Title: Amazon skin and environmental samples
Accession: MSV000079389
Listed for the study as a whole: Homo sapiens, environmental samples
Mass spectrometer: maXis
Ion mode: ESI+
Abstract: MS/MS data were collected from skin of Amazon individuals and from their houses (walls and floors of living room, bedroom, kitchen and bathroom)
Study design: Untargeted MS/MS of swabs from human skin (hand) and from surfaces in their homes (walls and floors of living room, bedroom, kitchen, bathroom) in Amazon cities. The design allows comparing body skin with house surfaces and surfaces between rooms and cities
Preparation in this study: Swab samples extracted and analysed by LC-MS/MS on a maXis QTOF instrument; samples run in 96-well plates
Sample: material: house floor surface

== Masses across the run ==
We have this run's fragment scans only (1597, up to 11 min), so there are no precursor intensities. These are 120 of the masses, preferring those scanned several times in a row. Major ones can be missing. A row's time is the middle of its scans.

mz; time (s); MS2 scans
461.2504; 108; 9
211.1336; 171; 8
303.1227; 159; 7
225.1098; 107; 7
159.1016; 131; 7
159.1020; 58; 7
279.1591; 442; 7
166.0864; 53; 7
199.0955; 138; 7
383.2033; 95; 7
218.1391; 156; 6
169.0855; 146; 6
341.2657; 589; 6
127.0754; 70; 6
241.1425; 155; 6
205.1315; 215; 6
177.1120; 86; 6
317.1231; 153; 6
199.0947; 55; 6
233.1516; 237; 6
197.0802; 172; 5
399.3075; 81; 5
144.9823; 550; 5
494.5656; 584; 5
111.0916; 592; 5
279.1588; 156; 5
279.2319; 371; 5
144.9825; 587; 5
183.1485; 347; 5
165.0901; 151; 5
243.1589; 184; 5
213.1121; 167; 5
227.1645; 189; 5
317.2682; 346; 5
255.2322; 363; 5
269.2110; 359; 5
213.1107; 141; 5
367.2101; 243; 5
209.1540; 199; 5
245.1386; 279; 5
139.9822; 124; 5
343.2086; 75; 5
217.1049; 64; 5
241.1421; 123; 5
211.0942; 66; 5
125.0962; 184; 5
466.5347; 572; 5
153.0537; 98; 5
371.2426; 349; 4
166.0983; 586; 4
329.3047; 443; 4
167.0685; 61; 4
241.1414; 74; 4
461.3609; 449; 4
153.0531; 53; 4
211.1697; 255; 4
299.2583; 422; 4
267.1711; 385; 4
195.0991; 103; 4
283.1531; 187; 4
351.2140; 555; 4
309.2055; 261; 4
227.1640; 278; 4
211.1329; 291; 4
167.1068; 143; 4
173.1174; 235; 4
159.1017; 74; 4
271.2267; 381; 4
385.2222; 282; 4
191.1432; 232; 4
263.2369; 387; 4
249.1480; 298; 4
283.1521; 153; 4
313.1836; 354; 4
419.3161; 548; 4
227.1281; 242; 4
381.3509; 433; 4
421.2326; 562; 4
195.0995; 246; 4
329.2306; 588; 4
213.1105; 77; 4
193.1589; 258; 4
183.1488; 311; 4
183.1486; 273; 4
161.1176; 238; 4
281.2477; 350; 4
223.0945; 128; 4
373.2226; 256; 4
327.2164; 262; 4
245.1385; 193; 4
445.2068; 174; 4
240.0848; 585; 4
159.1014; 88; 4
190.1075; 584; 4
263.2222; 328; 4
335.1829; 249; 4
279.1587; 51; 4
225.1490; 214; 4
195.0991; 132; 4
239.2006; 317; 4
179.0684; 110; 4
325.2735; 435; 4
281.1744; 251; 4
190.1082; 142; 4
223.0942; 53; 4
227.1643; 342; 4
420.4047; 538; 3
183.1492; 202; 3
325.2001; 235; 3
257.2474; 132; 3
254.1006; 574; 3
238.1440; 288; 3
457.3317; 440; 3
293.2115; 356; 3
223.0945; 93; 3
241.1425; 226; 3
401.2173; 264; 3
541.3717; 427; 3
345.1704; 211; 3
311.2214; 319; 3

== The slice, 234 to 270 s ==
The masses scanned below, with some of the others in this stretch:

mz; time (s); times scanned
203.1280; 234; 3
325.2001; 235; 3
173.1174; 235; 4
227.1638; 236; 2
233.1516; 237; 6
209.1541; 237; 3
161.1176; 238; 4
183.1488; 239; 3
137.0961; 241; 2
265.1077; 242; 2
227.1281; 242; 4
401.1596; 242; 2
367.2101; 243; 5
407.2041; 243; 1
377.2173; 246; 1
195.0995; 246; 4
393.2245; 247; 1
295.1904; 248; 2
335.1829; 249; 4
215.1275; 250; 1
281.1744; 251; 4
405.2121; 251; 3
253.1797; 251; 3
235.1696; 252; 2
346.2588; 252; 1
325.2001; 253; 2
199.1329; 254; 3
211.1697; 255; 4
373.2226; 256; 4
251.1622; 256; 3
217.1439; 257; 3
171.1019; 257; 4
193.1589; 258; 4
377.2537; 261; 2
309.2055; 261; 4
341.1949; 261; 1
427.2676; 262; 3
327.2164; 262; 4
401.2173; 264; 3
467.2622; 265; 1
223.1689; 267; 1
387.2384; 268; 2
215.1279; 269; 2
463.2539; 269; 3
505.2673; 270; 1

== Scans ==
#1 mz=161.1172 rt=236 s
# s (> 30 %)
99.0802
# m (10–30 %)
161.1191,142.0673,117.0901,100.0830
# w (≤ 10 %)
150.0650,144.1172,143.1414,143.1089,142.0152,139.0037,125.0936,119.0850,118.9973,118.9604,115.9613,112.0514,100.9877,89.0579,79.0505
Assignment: Ion C8H17O3+, likely [M+H]+ of C8H16O3; structure open. This scan alone may not settle the call. Confidence 0.77.
Chance of each structure for C8H16O3 [M+H]+: 2-hydroxyethyl hexanoate, CCCCCC(=O)OCCO 0.16; none of these 0.84
Annotated peaks: 161.1191 precursor; 117.0901 C6H13O2+; 99.0802 C6H11O+

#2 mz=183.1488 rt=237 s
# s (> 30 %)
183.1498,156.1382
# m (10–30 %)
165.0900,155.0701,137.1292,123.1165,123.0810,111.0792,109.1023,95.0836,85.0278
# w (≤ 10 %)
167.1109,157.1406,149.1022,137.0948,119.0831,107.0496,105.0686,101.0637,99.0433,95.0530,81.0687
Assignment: Ion C10H19N2O+, likely [M+H]+ of C10H18N2O; structure open. This scan alone may not settle the call. Confidence 0.88.
Annotated peaks: 183.1498 precursor; 156.1382 C9H18NO+; 123.1165 C9H15+; 123.0810 C8H11O+

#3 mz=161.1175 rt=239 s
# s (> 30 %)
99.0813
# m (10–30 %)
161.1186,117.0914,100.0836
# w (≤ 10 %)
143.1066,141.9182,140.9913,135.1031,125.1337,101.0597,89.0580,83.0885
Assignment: Ion C8H17O3+, likely [M+H]+ of C8H16O3; structure open. This scan alone may not settle the call. Confidence 0.77.
Chance of each structure for C8H16O3 [M+H]+: 2-hydroxyethyl hexanoate, CCCCCC(=O)OCCO 0.16; none of these 0.84
Annotated peaks: 161.1186 precursor; 143.1066 C8H15O2+; 117.0914 C6H13O2+; 101.0597 C5H9O2+; 99.0813 C6H11O+

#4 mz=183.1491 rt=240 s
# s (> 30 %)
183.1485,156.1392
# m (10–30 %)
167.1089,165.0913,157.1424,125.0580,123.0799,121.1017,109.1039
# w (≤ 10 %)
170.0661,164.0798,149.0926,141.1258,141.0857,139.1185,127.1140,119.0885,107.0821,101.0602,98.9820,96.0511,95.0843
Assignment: Best ion formula, uncertain: C10H19N2O+. Confidence 0.59.
Annotated peaks: 183.1485 precursor; 156.1392 C9H18NO+; 123.0799 C8H11O+; 121.1017 C9H13+

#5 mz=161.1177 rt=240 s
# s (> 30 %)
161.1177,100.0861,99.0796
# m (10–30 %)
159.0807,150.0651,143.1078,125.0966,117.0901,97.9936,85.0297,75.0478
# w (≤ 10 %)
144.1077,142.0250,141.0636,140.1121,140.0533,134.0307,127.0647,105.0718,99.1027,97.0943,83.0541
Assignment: Ion C8H17O3+, likely [M+H]+ of C8H16O3; structure open. Confidence 0.82.
Chance of each structure for C8H16O3 [M+H]+: 2-hydroxyethyl hexanoate, CCCCCC(=O)OCCO 0.20; none of these 0.80
Annotated peaks: 161.1177 precursor; 125.0966 C8H13O+; 117.0901 C6H13O2+; 99.0796 C6H11O+

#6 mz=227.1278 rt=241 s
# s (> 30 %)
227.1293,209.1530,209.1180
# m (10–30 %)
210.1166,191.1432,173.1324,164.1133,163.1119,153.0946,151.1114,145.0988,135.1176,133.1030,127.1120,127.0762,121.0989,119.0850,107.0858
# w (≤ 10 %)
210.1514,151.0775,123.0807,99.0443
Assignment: Best ion formula, uncertain: C12H19O4+.

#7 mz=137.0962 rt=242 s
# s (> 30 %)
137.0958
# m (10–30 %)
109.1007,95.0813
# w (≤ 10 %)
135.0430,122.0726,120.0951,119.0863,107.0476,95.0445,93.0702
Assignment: Ion C9H13O+, likely [M+H]+ of C9H12O; structure open. Confidence 0.79.
Chance of each structure for C9H12O [M+H]+: 6a-methyl-1,4,5,6-tetrahydropentalen-2-one, CC12CCCC1=CC(=O)C2 0.16; 1,4-dimethylcyclohexa-2,4-diene-1-carbaldehyde, CC1=CCC(C)(C=O)C=C1 0.06; 2,6,6-Trimethylcyclohexa-2,4-dienone, CC1=CC=CC(C)(C)C1=O 0.04; none of these 0.74
Annotated peaks: 137.0958 precursor; 122.0726 C8H10O+•; 119.0863 C9H11+; 109.1007 C8H13+; 93.0702 C7H9+

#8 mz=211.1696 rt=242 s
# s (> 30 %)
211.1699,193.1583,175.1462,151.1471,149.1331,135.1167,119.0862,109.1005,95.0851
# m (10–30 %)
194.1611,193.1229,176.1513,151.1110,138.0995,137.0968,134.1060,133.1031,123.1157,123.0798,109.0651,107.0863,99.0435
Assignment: Ion C13H23O2+, likely [M+H]+ of C13H22O2; structure open. Confidence 0.80.
Annotated peaks: 211.1699 precursor; 193.1583 C13H21O+; 151.1471 C11H19+; 151.1110 C10H15O+; 149.1331 C11H17+; 137.0968 C9H13O+; 135.1167 C10H15+; 123.0798 C8H11O+; 109.1005 C8H13+; 109.0651 C7H9O+; 107.0863 C8H11+; 99.0435 C5H7O2+; 95.0851 C7H11+

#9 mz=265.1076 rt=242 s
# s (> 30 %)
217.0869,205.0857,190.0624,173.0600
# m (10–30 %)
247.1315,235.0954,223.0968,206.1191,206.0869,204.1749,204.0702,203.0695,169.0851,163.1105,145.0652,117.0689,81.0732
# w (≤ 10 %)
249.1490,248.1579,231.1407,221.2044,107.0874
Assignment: Best ion formula, uncertain: C14H17O5+. Confidence 0.88.
Annotated peaks: 235.0954 C13H15O4+; 223.0968 C12H15O4+; 217.0869 C13H13O3+; 205.0857 C12H13O3+; 203.0695 C12H11O3+; 190.0624 C11H10O3+•; 173.0600 C11H9O2+; 169.0851 C9H13O3+; 145.0652 C10H9O+; 117.0689 C9H9+

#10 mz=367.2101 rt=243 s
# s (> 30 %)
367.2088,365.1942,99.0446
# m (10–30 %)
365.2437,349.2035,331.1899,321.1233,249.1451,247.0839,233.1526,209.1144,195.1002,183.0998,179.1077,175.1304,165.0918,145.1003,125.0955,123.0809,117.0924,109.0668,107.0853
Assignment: Best ion formula, uncertain: C18H32NaO6+. This scan alone may not settle the call. Confidence 0.78.
Annotated peaks: 367.2088 precursor; 249.1451 C13H22NaO3+; 209.1144 C10H18NaO3+; 195.1002 C9H16NaO3+; 183.0998 C8H16NaO3+; 179.1077 C11H15O2+; 165.0918 C10H13O2+; 145.1003 C11H13+; 125.0955 C8H13O+; 123.0809 C8H11O+; 107.0853 C8H11+; 99.0446 C5H7O2+

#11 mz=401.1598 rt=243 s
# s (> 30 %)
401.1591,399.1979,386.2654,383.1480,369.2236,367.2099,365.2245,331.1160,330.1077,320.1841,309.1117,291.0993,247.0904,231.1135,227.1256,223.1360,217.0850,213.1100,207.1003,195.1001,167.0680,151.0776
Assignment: Best ion formula, uncertain: C22H25O7+. Some main peaks are unassigned, so the spectrum may be mixed.

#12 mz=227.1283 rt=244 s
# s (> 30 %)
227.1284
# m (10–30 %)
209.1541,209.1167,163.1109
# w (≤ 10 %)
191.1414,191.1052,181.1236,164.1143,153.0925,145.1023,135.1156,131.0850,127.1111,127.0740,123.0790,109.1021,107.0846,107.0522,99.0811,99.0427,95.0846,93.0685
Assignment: Ion C12H19O4+, likely [M+H]+ of C12H18O4; structure open. This scan alone may not settle the call. Confidence 0.85.
Annotated peaks: 227.1284 precursor; 209.1167 C12H17O3+; 163.1109 C11H15O+; 145.1023 C11H13+; 131.0850 C10H11+; 127.1111 C8H15O+; 109.1021 C8H13+; 107.0846 C8H11+; 99.0811 C6H11O+; 95.0846 C7H11+

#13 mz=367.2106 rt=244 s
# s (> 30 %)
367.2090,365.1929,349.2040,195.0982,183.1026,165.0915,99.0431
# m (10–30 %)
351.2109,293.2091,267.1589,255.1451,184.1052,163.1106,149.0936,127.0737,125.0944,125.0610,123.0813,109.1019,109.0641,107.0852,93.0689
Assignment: Best ion formula, uncertain: C18H32NaO6+. This scan alone may not settle the call. Confidence 0.76.
Annotated peaks: 367.2090 precursor; 293.2091 C16H30NaO3+; 267.1589 C15H23O4+; 195.0982 C9H16NaO3+; 183.1026 C10H15O3+; 165.0915 C10H13O2+; 149.0936 C8H14NaO+; 127.0737 C5H12NaO2+; 125.0944 C6H14NaO+; 123.0813 C8H11O+; 109.1019 C8H13+; 109.0641 C7H9O+; 107.0852 C8H11+; 99.0431 C5H7O2+; 93.0689 C7H9+

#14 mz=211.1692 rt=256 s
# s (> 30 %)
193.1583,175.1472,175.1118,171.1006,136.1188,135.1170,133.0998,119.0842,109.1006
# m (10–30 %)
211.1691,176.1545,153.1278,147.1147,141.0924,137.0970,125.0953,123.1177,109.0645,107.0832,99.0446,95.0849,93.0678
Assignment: Composition C13H23O2+; not identified further. Confidence 0.99.
Annotated peaks: 211.1691 precursor; 193.1583 C13H21O+; 175.1472 C13H19+; 153.1278 C10H17O+; 137.0970 C9H13O+; 135.1170 C10H15+; 125.0953 C8H13O+; 123.1177 C9H15+; 109.1006 C8H13+; 109.0645 C7H9O+; 99.0446 C5H7O2+; 95.0849 C7H11+

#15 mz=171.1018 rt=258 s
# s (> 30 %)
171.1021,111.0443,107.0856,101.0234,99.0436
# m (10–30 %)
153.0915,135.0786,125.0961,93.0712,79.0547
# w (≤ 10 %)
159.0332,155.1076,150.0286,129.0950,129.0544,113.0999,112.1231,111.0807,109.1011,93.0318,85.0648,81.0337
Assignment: Ion C9H15O3+, likely [M+H]+ of C9H14O3; structure open. Confidence 0.91.
Annotated peaks: 171.1021 precursor; 153.0915 C9H13O2+; 129.0544 C6H9O3+; 125.0961 C8H13O+; 111.0807 C7H11O+; 111.0443 C6H7O2+; 109.1011 C8H13+; 107.0856 C8H11+; 101.0234 C4H5O3+; 99.0436 C5H7O2+; 85.0648 C5H9O+; 81.0337 C5H5O+; 79.0547 C6H7+

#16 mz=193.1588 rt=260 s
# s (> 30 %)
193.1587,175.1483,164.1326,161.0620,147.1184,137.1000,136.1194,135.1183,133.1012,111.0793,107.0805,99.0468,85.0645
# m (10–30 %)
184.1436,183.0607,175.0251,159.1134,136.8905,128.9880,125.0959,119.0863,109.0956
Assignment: This mass peaks at the same time as that of scan 8, and the two masses fit one molecule, C13H22O2, as [M+H]+ there and [M+H-H2O]+ here. So this ion is probably C13H21O+.

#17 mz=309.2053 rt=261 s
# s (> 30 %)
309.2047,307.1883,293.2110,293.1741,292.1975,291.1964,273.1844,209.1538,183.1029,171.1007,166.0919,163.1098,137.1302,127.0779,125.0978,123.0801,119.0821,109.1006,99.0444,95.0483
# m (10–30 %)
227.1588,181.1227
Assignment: Best ion formula, uncertain: C18H29O4+.

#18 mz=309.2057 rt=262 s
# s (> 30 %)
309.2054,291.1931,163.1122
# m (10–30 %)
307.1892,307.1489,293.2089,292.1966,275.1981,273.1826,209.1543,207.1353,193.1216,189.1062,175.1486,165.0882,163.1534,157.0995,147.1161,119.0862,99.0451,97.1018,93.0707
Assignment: Best ion formula, uncertain: C18H29O4+.

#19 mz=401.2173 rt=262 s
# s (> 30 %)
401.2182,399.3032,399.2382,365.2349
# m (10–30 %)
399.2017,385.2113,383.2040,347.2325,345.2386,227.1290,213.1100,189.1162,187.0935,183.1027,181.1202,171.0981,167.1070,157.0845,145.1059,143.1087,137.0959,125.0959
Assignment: Best ion formula, uncertain: C20H33O8+. This scan alone may not settle the call. Some main peaks are unassigned, so the spectrum may be mixed.

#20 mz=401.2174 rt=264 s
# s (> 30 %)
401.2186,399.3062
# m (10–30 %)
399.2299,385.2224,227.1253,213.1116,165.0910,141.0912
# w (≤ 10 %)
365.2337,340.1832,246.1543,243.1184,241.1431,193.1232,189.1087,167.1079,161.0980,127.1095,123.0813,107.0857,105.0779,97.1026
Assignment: Best ion formula, uncertain: C20H33O8+. This scan alone may not settle the call.

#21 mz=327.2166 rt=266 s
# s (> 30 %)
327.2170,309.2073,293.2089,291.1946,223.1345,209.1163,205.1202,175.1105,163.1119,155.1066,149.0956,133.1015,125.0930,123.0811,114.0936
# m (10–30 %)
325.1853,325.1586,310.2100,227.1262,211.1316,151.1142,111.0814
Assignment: Best ion formula, uncertain: C18H31O5+.

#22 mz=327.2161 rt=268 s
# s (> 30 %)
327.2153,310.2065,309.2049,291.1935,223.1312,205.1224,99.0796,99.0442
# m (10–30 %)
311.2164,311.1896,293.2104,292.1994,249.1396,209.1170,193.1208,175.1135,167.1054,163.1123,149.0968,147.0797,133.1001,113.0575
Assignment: Best ion formula, uncertain: C18H31O5+.

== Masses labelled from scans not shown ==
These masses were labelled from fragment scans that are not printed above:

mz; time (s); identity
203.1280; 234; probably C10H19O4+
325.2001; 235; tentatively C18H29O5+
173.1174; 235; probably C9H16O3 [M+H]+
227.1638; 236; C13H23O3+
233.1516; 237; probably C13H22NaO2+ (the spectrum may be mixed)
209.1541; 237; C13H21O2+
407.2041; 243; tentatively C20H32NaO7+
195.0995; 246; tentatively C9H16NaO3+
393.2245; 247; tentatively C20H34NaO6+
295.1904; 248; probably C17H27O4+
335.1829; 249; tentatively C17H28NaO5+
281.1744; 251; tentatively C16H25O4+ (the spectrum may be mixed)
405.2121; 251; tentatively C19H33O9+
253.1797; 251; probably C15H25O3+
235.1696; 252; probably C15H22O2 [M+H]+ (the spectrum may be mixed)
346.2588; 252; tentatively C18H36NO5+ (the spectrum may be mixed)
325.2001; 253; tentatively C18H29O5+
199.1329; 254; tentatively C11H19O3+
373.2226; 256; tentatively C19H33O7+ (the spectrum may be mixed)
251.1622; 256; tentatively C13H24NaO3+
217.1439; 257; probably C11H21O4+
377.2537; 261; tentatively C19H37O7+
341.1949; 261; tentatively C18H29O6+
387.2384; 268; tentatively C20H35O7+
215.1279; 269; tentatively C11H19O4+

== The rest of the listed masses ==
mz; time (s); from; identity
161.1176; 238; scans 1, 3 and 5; probably C8H16O3 [M+H]+
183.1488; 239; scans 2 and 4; probably C10H18N2O [M+H]+
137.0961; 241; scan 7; probably C9H12O [M+H]+
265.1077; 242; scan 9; tentatively C14H17O5+
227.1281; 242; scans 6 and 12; probably C12H18O4 [M+H]+
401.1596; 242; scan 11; tentatively C22H25O7+ (the spectrum may be mixed)
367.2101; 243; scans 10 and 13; tentatively C18H32NaO6+
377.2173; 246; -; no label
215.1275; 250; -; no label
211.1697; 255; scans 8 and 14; probably C13H22O2 [M+H]+
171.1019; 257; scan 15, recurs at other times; probably C9H14O3 [M+H]+ (perhaps background, or a peak's tail)
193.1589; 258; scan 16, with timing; probably [M+H-H2O]+ of the molecule that gives 211.1697 (C13H22O2)
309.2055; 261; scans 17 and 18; tentatively C18H29O4+
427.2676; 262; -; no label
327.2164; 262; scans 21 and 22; tentatively C18H31O5+
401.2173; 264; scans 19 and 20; tentatively C20H33O8+ (the spectrum may be mixed)
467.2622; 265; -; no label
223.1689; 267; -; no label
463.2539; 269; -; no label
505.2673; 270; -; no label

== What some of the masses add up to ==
- At 255 s, 2 masses probably come from one molecule, C13H22O2: 211.1697 [M+H]+ and 193.1589 [M+H-H2O]+.